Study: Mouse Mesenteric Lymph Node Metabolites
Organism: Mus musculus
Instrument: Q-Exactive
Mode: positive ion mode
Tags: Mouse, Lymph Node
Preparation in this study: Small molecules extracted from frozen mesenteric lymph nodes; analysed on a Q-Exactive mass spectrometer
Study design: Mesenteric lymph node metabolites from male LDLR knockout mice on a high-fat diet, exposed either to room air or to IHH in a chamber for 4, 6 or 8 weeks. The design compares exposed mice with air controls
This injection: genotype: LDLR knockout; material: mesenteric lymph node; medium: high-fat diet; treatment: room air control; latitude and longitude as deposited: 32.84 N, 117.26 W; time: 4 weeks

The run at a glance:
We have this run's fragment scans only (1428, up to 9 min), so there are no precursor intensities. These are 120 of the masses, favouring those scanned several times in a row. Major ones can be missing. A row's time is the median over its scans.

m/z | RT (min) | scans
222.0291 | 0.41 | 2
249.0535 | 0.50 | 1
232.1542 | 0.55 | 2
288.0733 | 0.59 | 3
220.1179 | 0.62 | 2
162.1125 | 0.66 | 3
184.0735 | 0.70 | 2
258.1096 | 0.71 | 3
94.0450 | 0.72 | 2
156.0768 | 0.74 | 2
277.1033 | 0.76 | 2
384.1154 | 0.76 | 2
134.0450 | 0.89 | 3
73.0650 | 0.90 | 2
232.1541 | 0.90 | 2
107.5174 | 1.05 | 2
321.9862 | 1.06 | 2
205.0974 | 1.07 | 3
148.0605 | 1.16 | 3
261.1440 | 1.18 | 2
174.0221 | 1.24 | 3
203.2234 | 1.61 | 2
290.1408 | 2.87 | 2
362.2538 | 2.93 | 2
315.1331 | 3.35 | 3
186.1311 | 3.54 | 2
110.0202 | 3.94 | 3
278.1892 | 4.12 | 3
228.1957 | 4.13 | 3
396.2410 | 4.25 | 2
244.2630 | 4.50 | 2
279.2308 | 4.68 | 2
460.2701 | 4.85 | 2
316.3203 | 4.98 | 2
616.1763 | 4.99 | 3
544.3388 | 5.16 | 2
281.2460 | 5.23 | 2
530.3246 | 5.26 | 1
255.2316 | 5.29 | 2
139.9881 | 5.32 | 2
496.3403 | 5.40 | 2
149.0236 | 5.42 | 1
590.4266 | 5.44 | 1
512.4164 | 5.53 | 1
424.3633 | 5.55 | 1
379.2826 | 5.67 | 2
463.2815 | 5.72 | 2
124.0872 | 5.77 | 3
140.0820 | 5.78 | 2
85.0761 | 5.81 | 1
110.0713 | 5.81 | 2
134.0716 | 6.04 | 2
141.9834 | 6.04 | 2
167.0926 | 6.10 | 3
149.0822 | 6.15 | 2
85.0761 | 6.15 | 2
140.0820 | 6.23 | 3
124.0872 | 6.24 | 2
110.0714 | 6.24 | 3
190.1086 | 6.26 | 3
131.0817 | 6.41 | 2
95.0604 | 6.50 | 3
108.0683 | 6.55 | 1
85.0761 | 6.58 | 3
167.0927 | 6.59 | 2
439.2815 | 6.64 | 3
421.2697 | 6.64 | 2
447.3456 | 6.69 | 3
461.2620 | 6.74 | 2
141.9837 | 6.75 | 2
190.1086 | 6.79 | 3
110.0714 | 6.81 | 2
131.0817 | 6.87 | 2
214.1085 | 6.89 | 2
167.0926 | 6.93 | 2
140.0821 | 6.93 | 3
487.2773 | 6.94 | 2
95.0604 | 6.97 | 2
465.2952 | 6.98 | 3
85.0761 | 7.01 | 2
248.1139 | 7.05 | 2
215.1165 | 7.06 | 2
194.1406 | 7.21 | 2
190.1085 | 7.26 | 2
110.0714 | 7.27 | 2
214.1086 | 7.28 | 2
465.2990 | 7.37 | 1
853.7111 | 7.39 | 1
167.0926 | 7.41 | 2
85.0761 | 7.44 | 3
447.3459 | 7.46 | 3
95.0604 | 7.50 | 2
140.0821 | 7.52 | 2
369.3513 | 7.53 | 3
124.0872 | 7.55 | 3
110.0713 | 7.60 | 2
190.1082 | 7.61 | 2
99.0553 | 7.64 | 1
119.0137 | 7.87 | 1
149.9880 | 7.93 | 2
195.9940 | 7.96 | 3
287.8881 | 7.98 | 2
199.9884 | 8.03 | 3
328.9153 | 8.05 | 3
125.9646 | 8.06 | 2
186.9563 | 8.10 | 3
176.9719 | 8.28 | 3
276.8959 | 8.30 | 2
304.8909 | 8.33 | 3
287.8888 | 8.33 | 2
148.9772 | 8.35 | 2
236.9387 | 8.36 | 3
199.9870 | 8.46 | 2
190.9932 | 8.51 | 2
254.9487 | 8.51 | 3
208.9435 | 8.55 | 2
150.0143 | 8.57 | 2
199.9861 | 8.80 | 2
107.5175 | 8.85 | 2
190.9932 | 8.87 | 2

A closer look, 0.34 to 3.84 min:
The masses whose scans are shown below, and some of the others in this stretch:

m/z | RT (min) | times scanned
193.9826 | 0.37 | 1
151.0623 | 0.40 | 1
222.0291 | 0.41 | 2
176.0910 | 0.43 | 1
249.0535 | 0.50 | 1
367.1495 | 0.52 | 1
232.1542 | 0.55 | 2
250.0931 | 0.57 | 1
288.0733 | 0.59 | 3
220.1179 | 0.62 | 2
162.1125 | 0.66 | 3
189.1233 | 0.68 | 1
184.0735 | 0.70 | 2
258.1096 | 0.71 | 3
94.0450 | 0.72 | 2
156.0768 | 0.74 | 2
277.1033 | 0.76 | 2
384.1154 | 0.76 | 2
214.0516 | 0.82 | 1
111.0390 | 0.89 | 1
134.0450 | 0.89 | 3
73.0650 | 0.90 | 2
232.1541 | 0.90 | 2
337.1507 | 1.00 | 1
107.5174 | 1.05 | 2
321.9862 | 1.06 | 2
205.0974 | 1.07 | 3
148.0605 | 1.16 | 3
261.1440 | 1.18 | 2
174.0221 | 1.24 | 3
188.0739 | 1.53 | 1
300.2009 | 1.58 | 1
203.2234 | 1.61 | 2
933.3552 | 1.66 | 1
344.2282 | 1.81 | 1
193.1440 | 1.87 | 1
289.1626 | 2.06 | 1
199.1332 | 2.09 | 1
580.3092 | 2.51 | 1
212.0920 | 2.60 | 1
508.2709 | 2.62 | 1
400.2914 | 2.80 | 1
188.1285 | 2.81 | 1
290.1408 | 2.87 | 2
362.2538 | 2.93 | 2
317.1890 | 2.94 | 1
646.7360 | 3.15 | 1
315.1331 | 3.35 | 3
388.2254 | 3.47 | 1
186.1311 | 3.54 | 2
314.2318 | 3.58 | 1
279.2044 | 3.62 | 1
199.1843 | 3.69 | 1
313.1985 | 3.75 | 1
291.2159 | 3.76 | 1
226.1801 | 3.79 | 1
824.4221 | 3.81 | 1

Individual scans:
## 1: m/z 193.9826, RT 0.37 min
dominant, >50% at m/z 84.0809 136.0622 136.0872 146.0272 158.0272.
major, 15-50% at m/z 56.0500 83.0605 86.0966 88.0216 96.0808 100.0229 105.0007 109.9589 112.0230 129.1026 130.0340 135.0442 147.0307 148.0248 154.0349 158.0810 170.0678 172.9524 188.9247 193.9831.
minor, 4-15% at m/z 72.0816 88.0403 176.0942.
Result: No annotation.

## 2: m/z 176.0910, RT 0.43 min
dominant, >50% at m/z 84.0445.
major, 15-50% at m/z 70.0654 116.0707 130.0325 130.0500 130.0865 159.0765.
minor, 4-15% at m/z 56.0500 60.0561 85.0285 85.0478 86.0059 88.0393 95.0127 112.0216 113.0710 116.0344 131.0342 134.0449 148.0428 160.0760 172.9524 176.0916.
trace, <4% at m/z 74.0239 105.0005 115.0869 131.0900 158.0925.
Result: Ion C7H14NO4+, likely [M+H]+ of C7H13NO4; structure open. Estimated probability 0.95. Class: Carboxylic acids and derivatives.
Peaks: 56.0500 C3H6N+; 70.0654 C4H8N+; 84.0445 C4H6NO+ (C3H8O3 lost); 85.0285 C4H5O2+ (C3H9NO2 lost); 88.0393 C3H6NO2+ (C4H8O2 lost); 95.0127 C5H3O2+; 116.0344 C4H6NO3+ (C3H8O lost); 116.0707 C5H10NO2+ (C2H4O2 lost); 130.0500 C5H8NO3+ (C2H6O lost); 130.0865 C6H12NO2+ (CH2O2 lost); 134.0449 C4H8NO4+ (C3H6 lost); 176.0916 precursor
Ranked candidates for C7H13NO4 [M+H]+: Poly(gamma-ethyl L-glutamate), CCOC(=O)CCC(N)C(=O)O: 47%; none of these: 53%

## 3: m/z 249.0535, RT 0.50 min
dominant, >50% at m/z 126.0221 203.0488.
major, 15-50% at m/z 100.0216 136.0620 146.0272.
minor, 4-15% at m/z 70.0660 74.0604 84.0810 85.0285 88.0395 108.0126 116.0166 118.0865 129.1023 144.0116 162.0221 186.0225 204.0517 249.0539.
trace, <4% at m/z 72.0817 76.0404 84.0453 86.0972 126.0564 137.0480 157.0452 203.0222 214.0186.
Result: Ion C8H13N2O5S+, likely [M+H]+ of C8H12N2O5S; structure open. Estimated probability 0.90. Class: Carboxylic acids and derivatives.
Peaks: 70.0660 C4H8N+; 74.0604 C3H8NO+; 84.0810 C5H10N+; 85.0285 C4H5O2+; 88.0395 C3H6NO2+; 100.0216 C4H6NS+; 108.0126 C2H6NO2S+; 116.0166 C4H6NOS+; 118.0865 C5H12NO2+; 126.0221 C2H8NO3S+; 129.1023 C6H13N2O+; 144.0116 C5H6NO2S+; 146.0272 C5H8NO2S+; 162.0221 C5H8NO3S+ (C3H5NO2 lost); 186.0225 C7H8NO3S+ (CH5NO2 lost); 203.0488 C7H11N2O3S+ (CH2O2 lost); 249.0539 precursor
Ranked candidates for C8H12N2O5S [M+H]+: CC1(C(=O)O)NC(C(=O)NCC(=O)O)CS1 (in silico): 11%; O=C(O)CNC(=O)C1CSCC(C(=O)O)N1 (in silico): 8%; none of these: 81%

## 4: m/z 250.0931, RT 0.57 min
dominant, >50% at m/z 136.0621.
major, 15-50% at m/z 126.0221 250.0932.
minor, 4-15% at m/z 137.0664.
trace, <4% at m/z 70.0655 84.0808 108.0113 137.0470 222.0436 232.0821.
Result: Composition C10H12N5O3+; not identified further. Estimated probability 1.00.
Peaks: 136.0621 C5H6N5+; 250.0932 precursor

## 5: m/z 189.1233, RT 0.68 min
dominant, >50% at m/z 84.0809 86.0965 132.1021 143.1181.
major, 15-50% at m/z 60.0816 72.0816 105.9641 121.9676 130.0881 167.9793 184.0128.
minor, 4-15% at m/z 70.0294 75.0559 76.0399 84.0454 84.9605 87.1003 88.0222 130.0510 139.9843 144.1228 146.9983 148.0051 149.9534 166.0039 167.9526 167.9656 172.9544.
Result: Ion C8H17N2O3+, likely [M+H]+ of C8H16N2O3; structure open. Estimated probability 0.94. Class: Carboxylic acids and derivatives.
Peaks: 60.0816 C3H10N+; 70.0294 C3H4NO+; 72.0816 C4H10N+; 75.0559 C2H7N2O+; 76.0399 C2H6NO2+; 84.0454 C4H6NO+; 84.0809 C5H10N+; 86.0965 C5H12N+; 130.0510 C5H8NO3+ (C3H9N lost); 132.1021 C6H14NO2+ (C2H3NO lost); 143.1181 C7H15N2O+ (CH2O2 lost)
Ranked candidates for C8H16N2O3 [M+H]+: Gly-Ile, CCC(C)C(NC(=O)CN)C(=O)O: 16%; Gly-Leu, CC(C)CC(NC(=O)CN)C(=O)O: 9%; none of these: 75%

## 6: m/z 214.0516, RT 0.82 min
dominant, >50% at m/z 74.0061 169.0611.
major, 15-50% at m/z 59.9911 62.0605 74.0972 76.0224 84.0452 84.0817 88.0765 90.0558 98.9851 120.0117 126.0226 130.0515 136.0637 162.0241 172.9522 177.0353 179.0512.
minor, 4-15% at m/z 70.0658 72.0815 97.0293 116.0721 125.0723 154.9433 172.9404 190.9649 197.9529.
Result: Small ions: 125.0723 C6H9N2O+, 90.0558 C3H8NO2+, 62.0605 C2H8NO+.

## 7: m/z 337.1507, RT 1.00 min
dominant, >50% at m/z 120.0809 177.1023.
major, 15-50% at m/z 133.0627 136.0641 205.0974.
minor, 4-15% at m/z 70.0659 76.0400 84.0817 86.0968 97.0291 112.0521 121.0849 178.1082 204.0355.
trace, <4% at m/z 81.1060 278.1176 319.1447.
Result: [M+H]+ of C15H20N4O5; a weak lead is NCC(=O)NC(Cc1ccccc1)C(=O)NCC(=O)NCC(=O)O or something close to it. Estimated probability 0.65. Class: Polypeptides.
Peaks: 70.0659 C4H8N+; 76.0400 C2H6NO2+; 84.0817 C5H10N+; 86.0968 C5H12N+; 97.0291 C5H5O2+; 120.0809 C8H10N+; 177.1023 C10H13N2O+; 205.0974 C11H13N2O2+

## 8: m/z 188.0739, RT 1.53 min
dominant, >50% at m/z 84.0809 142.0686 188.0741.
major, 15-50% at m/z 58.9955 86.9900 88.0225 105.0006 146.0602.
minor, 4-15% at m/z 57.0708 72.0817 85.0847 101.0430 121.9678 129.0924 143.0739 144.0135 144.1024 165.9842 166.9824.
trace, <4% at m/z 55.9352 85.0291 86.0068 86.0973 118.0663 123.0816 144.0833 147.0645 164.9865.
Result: Composition C8H14NO2S+; not identified further. Estimated probability 0.97. Class: Carboxylic acids and derivatives.
Peaks: 57.0708 C4H9+; 58.9955 C2H3S+; 72.0817 C4H10N+; 84.0809 C5H10N+; 86.9900 C3H3OS+; 88.0225 C3H6NS+; 101.0430 C5H9S+ (C3H5NO2 lost); 105.0006 C3H5O2S+ (C5H9N lost); 129.0924 C7H13O2+ (CHNS lost); 142.0686 C7H12NS+ (CH2O2 lost); 144.0833 C7H14NS+ (CO2 lost); 144.1024 C7H14NO2+ (CS lost); 188.0741 precursor

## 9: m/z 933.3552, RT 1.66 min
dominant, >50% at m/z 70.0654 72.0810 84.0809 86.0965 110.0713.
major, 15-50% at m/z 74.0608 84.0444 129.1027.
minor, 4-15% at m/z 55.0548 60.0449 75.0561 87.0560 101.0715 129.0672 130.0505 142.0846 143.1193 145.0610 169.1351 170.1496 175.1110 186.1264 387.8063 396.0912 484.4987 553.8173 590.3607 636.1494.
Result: Small ions: 101.0715 C4H9N2O+, 87.0560 C3H7N2O+, 86.0965 C5H12N+, 84.0809 C5H10N+, 84.0444 C4H6NO+, 75.0561 C2H7N2O+, 74.0608 C3H8NO+, 72.0810 C4H10N+, 70.0654 C4H8N+, 60.0449 C2H6NO+, 55.0548 C4H7+. Often a marker: 86.0965 (leucine or isoleucine immonium), 84.0809 (lysine or pipecolate immonium), 84.0444 (glutamate or glutamine fragment); isomers are possible.

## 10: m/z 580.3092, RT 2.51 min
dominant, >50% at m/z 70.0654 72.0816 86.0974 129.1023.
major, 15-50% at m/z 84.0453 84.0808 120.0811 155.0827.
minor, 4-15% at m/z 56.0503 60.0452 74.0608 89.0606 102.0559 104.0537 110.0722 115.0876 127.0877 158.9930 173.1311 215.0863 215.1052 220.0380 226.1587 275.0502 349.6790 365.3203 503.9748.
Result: Small ions: 127.0877 C6H11N2O+, 120.0811 C8H10N+, 102.0559 C4H8NO2+, 86.0974 C5H12N+, 84.0808 C5H10N+, 84.0453 C4H6NO+, 74.0608 C3H8NO+, 72.0816 C4H10N+, 70.0654 C4H8N+, 60.0452 C2H6NO+, 56.0503 C3H6N+. Often a marker: 120.0811 (phenylalanine immonium), 86.0974 (leucine or isoleucine immonium), 84.0808 (lysine or pipecolate immonium); isomers are possible.

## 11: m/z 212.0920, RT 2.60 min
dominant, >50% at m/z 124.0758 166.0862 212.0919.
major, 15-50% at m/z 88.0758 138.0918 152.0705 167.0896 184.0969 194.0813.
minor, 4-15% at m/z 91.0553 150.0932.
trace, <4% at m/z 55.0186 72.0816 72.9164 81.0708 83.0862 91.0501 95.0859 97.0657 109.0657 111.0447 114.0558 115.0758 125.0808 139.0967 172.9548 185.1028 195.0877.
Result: Ion C10H14NO4+, likely [M+H]+ of C10H13NO4; structure open. Estimated probability 0.85.
Peaks: 88.0758 C4H10NO+; 91.0553 C7H7+; 124.0758 C7H10NO+ (C3H4O3 lost); 138.0918 C8H12NO+ (C2H2O3 lost); 152.0705 C8H10NO2+ (C2H4O2 lost); 166.0862 C9H12NO2+ (CH2O2 lost); 184.0969 C9H14NO3+ (CO lost); 194.0813 C10H12NO3+ (H2O lost); 212.0919 precursor

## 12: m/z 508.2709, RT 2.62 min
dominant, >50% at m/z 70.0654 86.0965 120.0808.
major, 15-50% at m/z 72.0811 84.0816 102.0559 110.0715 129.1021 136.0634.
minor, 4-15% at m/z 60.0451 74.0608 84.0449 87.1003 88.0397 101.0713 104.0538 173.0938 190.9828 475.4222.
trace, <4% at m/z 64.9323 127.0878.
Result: Small ions: 120.0808 C8H10N+, 102.0559 C4H8NO2+, 88.0397 C3H6NO2+, 86.0965 C5H12N+, 84.0816 C5H10N+, 84.0449 C4H6NO+, 72.0811 C4H10N+, 70.0654 C4H8N+. Often a marker: 120.0808 (phenylalanine immonium), 86.0965 (leucine or isoleucine immonium), 84.0816 (lysine or pipecolate immonium); isomers are possible.

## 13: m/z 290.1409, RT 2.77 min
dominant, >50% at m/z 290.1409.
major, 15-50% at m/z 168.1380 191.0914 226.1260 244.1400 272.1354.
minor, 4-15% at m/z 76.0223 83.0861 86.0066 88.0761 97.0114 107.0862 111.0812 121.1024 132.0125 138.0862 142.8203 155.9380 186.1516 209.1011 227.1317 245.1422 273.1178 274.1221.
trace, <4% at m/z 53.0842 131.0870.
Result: Ion C13H24NO4S+, likely [M+H]+ of C13H23NO4S; structure open. Estimated probability 0.93. Class: Carboxylic acids and derivatives.
Peaks: 76.0223 C2H6NS+; 83.0861 C6H11+; 86.0066 C3H4NS+; 88.0761 C4H10NO+; 97.0114 C5H5S+; 107.0862 C8H11+; 111.0812 C7H11O+; 121.1024 C9H13+; 132.0125 C4H6NO2S+; 168.1380 C10H18NO+; 209.1011 C12H17OS+; 226.1260 C12H20NOS+ (CH2O2 + H2O lost); 273.1178 C13H21O4S+ (NH3 lost); 290.1409 precursor
Ranked candidates for C13H23NO4S [M+H]+: O=C(O)CCCCCCCCC1NC(C(=O)O)CS1 (in silico): 18%; none of these: 82%

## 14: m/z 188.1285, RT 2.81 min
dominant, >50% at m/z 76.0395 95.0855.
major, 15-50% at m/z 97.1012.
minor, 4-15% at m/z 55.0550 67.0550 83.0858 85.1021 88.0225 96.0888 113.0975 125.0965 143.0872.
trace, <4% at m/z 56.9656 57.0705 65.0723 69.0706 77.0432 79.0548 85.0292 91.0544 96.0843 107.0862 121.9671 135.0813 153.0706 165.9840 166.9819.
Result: Ion C9H18NO3+, likely [M+H]+ of C9H17NO3; structure open. Estimated probability 0.97. Class: Carboxylic acids and derivatives.
Peaks: 55.0550 C4H7+; 67.0550 C5H7+; 76.0395 C2H6NO2+; 83.0858 C6H11+; 85.1021 C6H13+; 95.0855 C7H11+ (C2H7NO3 lost); 97.1012 C7H13+ (C2H5NO3 lost); 113.0975 C7H13O+ (C2H5NO2 lost); 125.0965 C8H13O+ (CH5NO2 lost)
Ranked candidates for C9H17NO3 [M+H]+: N-Heptanoylglycine, CCCCCCC(=O)NCC(=O)O: 46%; 4-methylhexanoylglycine, CCC(C)CCC(=O)NCC(=O)O: 14%; CC(C)CCCC(=O)NCC(=O)O (in silico): 4%; none of these: 36%

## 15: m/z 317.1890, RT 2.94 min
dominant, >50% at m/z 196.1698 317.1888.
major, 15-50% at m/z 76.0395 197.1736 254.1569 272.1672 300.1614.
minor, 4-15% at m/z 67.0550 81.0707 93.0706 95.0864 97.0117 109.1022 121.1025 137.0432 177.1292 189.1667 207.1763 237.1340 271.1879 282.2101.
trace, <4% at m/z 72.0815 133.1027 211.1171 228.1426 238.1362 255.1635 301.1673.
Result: Ion C15H29N2O3S+, likely [M+H]+ of C15H28N2O3S; structure open. Estimated probability 0.73. Class: Carboxylic acids and derivatives.
Peaks: 67.0550 C5H7+; 76.0395 C2H6NO2+; 81.0707 C6H9+; 93.0706 C7H9+; 95.0864 C7H11+; 97.0117 C5H5S+; 109.1022 C8H13+; 121.1025 C9H13+; 137.0432 C8H9S+; 189.1667 C11H25S+; 196.1698 C12H22NO+; 254.1569 C14H24NOS+ (CH5NO2 lost); 272.1672 C14H26NO2S+ (CH3NO lost); 300.1614 C15H26NO3S+ (NH3 lost); 317.1888 precursor

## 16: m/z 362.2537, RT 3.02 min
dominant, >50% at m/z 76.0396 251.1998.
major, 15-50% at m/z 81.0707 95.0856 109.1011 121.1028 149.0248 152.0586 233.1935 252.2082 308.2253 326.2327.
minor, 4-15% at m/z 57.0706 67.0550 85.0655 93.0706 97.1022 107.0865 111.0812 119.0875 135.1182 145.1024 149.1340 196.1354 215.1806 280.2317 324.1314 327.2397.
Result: Ion C18H36NO6+, likely [M+H]+ of C18H35NO6; structure open. Estimated probability 0.95. Class: Carboxylic acids and derivatives.
Peaks: 57.0706 C4H9+; 67.0550 C5H7+; 76.0396 C2H6NO2+; 81.0707 C6H9+; 85.0655 C5H9O+; 93.0706 C7H9+; 95.0856 C7H11+; 97.1022 C7H13+; 107.0865 C8H11+; 109.1011 C8H13+; 111.0812 C7H11O+; 135.1182 C10H15+; 145.1024 C11H13+; 215.1806 C16H23+; 251.1998 C16H27O2+; 326.2327 C18H32NO4+ (2 H2O lost)
Ranked candidates for C18H35NO6 [M+H]+: O=C(O)CNC(=O)CCCCCCCC(O)C(O)CCCCCCO (in silico): 16%; none of these: 84%

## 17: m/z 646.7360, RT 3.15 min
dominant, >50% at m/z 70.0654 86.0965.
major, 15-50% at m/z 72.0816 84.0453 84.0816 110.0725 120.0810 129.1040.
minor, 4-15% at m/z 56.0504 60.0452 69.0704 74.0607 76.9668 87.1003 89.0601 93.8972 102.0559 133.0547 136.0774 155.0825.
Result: Small ions: 120.0810 C8H10N+, 102.0559 C4H8NO2+, 89.0601 C4H9O2+, 86.0965 C5H12N+, 84.0816 C5H10N+, 84.0453 C4H6NO+, 74.0607 C3H8NO+, 72.0816 C4H10N+, 70.0654 C4H8N+, 69.0704 C5H9+. Often a marker: 120.0810 (phenylalanine immonium), 86.0965 (leucine or isoleucine immonium), 84.0816 (lysine or pipecolate immonium); isomers are possible.

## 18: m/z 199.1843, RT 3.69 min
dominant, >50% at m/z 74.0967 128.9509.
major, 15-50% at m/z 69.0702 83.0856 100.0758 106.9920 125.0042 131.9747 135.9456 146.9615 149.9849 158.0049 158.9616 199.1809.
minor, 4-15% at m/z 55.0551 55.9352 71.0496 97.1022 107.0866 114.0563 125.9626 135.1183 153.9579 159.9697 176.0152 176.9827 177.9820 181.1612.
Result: Not annotated.

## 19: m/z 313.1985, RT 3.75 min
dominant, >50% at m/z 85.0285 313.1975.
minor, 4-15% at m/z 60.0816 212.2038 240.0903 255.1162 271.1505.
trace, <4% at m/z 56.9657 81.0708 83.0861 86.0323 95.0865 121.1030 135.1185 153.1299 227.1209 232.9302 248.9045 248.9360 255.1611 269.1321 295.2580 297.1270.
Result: Ion C15H30NaO5+, likely [M+Na]+ of C15H30O5; structure open. Another ion of the same compound would help confirm this. Estimated probability 0.92.
Peaks: 85.0285 C4H5O2+; 271.1505 C12H24NaO5+ (C3H6 lost); 313.1975 precursor

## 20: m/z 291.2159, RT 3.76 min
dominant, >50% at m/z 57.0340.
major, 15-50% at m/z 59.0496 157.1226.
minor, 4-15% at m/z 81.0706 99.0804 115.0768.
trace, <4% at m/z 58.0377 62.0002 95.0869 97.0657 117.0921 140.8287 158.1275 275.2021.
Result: Comes out with scan 19, and the two masses fit one molecule, C15H30O5, as [M+Na]+ there and [M+H]+ here. [M+H]+ of C15H30O5; a weak lead is C=CCOCC(C)OCC(C)OCC(C)OCC(C)O or something close to it. Estimated probability 0.51.
Peaks: 57.0340 C3H5O+; 59.0496 C3H7O+; 81.0706 C6H9+; 99.0804 C6H11O+; 157.1226 C9H17O2+
Ranked candidates for C15H30O5 [M+H]+: C=CCOCC(C)OCC(C)OCC(C)OCC(C)O: 40%; 2-[2-[2-(2-prop-2-enoxypropoxy)propoxy]propoxy]propan-1-ol, C=CCOC(C)COC(C)COC(C)COC(C)CO: 18%; none of these: 42%

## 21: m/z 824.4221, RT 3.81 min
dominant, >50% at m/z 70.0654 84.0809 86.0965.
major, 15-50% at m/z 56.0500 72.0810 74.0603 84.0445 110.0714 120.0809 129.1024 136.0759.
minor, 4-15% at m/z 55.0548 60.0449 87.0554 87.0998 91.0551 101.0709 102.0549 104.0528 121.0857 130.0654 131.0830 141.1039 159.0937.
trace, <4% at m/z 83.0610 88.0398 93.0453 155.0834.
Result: Small ions: 130.0654 C9H8N+, 120.0809 C8H10N+, 102.0549 C4H8NO2+, 101.0709 C4H9N2O+, 87.0554 C3H7N2O+, 86.0965 C5H12N+, 84.0809 C5H10N+, 84.0445 C4H6NO+, 74.0603 C3H8NO+, 72.0810 C4H10N+, 70.0654 C4H8N+, 60.0449 C2H6NO+, 56.0500 C3H6N+, 55.0548 C4H7+. Often a marker: 120.0809 (phenylalanine immonium), 86.0965 (leucine or isoleucine immonium), 84.0809 (lysine or pipecolate immonium); isomers are possible.

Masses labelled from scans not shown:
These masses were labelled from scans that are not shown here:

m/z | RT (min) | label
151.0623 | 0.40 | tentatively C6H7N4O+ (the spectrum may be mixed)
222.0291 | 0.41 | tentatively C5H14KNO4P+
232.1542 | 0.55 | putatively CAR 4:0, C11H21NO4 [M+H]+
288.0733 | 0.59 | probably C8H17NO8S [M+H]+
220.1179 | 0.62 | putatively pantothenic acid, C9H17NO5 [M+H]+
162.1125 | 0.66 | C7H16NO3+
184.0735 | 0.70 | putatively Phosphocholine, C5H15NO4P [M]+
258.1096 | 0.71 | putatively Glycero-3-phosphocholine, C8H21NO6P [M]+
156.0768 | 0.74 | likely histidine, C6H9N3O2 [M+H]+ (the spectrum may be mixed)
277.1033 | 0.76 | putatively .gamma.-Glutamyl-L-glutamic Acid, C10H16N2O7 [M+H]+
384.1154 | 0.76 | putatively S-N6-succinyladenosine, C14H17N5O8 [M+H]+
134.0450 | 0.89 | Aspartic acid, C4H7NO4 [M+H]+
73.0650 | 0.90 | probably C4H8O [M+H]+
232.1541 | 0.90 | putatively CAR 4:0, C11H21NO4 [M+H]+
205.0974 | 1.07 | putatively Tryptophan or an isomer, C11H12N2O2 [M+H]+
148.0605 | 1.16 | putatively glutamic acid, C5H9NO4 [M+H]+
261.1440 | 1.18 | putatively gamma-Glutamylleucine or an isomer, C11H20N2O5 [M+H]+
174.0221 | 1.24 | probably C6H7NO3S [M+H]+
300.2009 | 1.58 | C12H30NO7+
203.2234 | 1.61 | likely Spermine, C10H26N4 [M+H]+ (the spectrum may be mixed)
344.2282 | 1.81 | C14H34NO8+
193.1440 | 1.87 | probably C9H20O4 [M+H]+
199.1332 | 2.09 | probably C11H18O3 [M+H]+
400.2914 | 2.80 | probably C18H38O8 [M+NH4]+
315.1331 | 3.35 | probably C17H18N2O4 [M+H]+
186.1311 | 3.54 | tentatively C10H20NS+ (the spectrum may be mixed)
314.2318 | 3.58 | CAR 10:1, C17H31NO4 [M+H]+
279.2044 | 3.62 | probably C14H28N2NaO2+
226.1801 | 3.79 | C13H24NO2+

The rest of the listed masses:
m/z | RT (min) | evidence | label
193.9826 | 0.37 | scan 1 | unlabelled
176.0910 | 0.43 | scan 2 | probably C7H13NO4 [M+H]+
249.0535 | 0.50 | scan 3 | probably C8H12N2O5S [M+H]+
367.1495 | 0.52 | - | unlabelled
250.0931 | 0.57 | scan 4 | C10H12N5O3+
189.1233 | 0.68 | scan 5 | probably C8H16N2O3 [M+H]+
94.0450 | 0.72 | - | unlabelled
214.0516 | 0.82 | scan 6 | unlabelled
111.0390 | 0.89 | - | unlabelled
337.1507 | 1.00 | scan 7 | tentatively NCC(=O)NC(Cc1ccccc1)C(=O)NCC(=O)NCC(=O)O or an isomer, C15H20N4O5 [M+H]+
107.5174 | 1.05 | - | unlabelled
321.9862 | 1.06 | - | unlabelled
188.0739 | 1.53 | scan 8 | C8H14NO2S+
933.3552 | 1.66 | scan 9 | unlabelled
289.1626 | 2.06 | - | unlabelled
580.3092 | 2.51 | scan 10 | unlabelled
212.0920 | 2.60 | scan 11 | probably C10H13NO4 [M+H]+
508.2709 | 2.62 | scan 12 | unlabelled
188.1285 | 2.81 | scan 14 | probably C9H17NO3 [M+H]+
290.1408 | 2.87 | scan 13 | probably C13H23NO4S [M+H]+
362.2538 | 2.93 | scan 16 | probably C18H35NO6 [M+H]+
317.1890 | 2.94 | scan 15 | probably C15H28N2O3S [M+H]+
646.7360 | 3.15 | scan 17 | unlabelled
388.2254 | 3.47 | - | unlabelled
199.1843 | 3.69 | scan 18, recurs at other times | unlabelled (perhaps background, or a peak's tail)
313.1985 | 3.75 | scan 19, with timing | probably [M+Na]+ of the molecule that gives 291.2159 (tentatively C=CCOCC(C)OCC(C)OCC(C)OCC(C)O or an isomer), usually a lab contaminant
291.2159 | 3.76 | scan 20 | tentatively C=CCOCC(C)OCC(C)OCC(C)OCC(C)O or an isomer, C15H30O5 [M+H]+, usually a lab contaminant
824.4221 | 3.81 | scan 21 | unlabelled

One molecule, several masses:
- At 3.76 min, 2 masses probably come from one molecule, tentatively C=CCOCC(C)OCC(C)OCC(C)OCC(C)O or an isomer (C15H30O5), usually a lab contaminant: 291.2159 [M+H]+ and 313.1985 [M+Na]+.